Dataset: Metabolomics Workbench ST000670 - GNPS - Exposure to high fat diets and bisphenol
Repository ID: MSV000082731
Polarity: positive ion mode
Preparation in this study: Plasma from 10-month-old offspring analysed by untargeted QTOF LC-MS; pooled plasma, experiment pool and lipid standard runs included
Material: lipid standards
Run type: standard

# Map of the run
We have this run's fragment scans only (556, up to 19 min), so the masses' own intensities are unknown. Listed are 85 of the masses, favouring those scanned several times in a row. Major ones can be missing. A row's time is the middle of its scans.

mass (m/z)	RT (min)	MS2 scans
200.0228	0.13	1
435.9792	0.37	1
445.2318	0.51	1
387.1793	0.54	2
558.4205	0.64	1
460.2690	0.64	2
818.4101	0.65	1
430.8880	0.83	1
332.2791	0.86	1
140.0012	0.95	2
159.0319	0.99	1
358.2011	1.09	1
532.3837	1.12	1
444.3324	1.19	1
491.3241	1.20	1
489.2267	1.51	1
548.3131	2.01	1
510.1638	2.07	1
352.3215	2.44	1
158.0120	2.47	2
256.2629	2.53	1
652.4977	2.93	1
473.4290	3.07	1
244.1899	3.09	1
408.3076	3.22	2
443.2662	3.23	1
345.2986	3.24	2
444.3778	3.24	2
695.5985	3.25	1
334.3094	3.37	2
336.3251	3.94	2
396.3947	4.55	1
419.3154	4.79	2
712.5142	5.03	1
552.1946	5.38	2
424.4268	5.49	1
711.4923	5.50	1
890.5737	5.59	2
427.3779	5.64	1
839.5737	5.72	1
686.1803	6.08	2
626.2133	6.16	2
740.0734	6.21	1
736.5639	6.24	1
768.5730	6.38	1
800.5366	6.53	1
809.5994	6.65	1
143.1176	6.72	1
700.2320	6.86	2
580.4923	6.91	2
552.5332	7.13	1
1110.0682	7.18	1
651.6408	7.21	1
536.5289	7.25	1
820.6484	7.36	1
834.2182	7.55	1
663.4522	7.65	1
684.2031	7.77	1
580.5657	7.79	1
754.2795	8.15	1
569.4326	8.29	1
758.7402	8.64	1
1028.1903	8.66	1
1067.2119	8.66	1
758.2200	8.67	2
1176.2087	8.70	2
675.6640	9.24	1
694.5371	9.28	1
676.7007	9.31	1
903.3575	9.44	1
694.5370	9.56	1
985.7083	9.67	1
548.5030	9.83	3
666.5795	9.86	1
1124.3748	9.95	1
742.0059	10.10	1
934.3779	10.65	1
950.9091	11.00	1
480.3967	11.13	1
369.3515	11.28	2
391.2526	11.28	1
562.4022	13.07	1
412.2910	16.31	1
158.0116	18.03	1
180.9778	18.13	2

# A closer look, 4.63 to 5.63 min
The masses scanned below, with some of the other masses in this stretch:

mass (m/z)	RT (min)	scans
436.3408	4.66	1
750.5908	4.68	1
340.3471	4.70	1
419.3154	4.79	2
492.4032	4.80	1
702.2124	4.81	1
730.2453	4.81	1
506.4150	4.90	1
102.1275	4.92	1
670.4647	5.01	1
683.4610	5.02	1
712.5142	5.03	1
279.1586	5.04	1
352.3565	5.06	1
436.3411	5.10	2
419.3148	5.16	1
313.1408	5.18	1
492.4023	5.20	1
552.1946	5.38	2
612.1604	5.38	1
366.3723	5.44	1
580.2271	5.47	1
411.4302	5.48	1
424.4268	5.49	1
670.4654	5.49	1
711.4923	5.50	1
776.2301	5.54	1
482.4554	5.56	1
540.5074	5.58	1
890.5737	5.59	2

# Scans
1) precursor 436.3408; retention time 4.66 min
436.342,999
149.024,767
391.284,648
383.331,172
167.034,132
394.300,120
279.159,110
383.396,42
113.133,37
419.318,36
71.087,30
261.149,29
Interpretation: C26H46NO4+; most likely C26H42O4 as [M+NH4]+. No structure assigned. Class: Benzene and substituted derivatives.

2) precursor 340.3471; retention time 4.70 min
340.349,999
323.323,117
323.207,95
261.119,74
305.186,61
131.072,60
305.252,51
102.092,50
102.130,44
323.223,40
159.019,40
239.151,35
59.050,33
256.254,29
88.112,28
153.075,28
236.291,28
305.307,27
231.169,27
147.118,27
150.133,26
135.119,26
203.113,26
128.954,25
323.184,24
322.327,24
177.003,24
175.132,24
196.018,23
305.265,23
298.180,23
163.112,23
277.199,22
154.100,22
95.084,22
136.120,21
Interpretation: Precursor loses NH3 to 323.323. By mass alone: 88.112 C5H14N+, 59.050 C3H7O+. No confident formula. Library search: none.

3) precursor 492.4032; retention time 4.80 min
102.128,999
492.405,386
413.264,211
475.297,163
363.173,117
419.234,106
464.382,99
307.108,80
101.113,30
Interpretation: Best ion formula, uncertain: C30H54NO4+. The call may need more than this one scan.

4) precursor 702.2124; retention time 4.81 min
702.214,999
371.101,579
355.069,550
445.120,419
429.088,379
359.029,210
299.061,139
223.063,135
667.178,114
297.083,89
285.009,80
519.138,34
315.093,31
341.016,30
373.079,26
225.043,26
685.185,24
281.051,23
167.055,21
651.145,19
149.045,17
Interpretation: Reads as siloxane background ion.

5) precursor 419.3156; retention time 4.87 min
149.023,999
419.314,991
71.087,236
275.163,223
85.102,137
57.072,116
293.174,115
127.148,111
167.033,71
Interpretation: Likely Diisononyl phthalate, CC(C)CCCCCCOC(=O)c1ccccc1C(=O)OCCCCCCC(C)C or a close isomer (C26H42O4, [M+H]+).

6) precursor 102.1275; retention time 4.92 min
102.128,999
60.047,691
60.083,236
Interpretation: Best ion formula, uncertain: C6H16N+.

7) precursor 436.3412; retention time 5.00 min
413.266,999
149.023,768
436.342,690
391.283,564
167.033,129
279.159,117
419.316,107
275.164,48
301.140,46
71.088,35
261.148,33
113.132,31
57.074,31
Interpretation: Precursor loses NH3 to 419.316, C2H7N to 391.283. C26H46NO4+; most likely C26H42O4 as [M+NH4]+. No structure assigned. Class: Benzene and substituted derivatives. A better scan would help confirm this.

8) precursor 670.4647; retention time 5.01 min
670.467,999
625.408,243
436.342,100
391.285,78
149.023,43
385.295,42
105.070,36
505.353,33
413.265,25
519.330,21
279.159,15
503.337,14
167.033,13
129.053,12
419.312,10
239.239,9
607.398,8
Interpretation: Precursor loses C2H7N to 625.408. By mass alone: 105.070 C8H9+. No confident formula. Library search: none.

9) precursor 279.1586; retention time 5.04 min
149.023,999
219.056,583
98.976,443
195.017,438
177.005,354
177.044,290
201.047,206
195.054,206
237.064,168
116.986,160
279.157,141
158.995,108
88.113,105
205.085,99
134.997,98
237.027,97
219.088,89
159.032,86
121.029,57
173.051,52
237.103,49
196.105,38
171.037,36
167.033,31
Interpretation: C16H23O4+; most likely C16H22O4 as [M+H]+. No structure assigned. Some main peaks are unassigned, so the spectrum may be mixed.

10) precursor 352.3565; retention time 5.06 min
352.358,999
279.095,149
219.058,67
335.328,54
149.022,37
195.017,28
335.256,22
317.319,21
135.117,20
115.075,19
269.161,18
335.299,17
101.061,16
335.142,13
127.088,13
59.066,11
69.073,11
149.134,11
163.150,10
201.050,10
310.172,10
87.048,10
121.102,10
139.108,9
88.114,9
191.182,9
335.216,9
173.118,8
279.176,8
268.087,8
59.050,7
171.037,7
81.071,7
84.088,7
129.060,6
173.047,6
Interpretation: Precursor loses H2O + NH3 to 317.319. By mass alone: 135.117 C10H15+, 121.102 C9H13+. No confident formula. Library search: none.

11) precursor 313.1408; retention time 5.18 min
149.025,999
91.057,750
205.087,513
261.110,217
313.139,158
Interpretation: Best ion formula, uncertain: C19H21O4+. A better scan would help confirm this. Some main peaks are unassigned, so the spectrum may be mixed.

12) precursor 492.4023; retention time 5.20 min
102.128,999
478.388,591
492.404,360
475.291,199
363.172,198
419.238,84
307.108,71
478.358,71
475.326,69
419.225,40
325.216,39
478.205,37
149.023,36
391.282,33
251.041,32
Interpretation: Best ion formula, uncertain: C30H54NO4+. A better scan would help confirm this.

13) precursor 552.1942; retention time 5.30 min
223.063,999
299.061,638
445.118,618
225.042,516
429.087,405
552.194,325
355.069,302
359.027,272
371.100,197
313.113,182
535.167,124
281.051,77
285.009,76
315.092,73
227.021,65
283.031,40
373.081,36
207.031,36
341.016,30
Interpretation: Reads as siloxane background ion.

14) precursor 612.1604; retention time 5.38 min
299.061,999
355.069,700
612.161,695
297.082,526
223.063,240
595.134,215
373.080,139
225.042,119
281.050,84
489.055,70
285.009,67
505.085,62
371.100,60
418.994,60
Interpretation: Reads as siloxane background ion.

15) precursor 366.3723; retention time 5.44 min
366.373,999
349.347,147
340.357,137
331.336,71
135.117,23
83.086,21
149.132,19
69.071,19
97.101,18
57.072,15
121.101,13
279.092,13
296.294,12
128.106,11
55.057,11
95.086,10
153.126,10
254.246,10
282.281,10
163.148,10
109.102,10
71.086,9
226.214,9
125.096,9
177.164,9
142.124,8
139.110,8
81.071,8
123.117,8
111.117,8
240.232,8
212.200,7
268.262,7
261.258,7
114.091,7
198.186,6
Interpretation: Precursor loses NH3 to 349.347, H2O + NH3 to 331.336. A weak lead: FA 24:1 amide, C24H47NO, [M+H]+.

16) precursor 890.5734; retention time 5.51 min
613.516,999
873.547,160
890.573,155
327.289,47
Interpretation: C46H85NO13P+; most likely C46H81O13P as [M+NH4]+. No structure assigned.

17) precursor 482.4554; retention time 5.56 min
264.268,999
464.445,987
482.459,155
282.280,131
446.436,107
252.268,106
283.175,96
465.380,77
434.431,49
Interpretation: [M+H]+ of Cer 18:1;O2/12:0, C30H59NO3 (rule-based lipid annotation).

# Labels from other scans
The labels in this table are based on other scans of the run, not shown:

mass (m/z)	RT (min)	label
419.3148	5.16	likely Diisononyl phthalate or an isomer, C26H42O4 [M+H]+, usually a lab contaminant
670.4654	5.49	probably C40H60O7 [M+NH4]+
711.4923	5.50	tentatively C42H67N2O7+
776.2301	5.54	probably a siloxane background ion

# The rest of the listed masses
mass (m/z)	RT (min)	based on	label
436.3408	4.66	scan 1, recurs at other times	probably C26H42O4 [M+NH4]+ (perhaps background, or a peak's tail)
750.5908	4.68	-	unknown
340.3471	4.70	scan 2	unknown
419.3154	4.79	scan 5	likely Diisononyl phthalate or an isomer, C26H42O4 [M+H]+, usually a lab contaminant
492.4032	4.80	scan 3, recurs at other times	tentatively C30H54NO4+ (perhaps background, or a peak's tail)
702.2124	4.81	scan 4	probably a siloxane background ion
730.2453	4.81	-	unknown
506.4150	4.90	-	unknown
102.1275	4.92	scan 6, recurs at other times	tentatively C6H16N+ (perhaps background, or a peak's tail)
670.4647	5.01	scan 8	unknown
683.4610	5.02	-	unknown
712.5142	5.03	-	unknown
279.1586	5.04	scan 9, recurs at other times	probably C16H22O4 [M+H]+ (the spectrum may be mixed) (perhaps background, or a peak's tail)
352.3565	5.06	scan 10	unknown
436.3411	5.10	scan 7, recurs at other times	probably C26H42O4 [M+NH4]+ (perhaps background, or a peak's tail)
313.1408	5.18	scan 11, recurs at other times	tentatively C19H21O4+ (the spectrum may be mixed) (perhaps background, or a peak's tail)
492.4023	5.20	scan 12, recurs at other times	tentatively C30H54NO4+ (perhaps background, or a peak's tail)
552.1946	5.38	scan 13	probably a siloxane background ion
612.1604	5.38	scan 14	probably a siloxane background ion
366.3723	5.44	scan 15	tentatively FA 24:1 amide, C24H47NO [M+H]+, usually a lab contaminant
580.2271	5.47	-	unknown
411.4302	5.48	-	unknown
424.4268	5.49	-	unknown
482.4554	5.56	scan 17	Cer 18:1;O2/12:0, C30H59NO3 [M+H]+
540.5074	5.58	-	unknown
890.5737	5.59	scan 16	probably C46H81O13P [M+NH4]+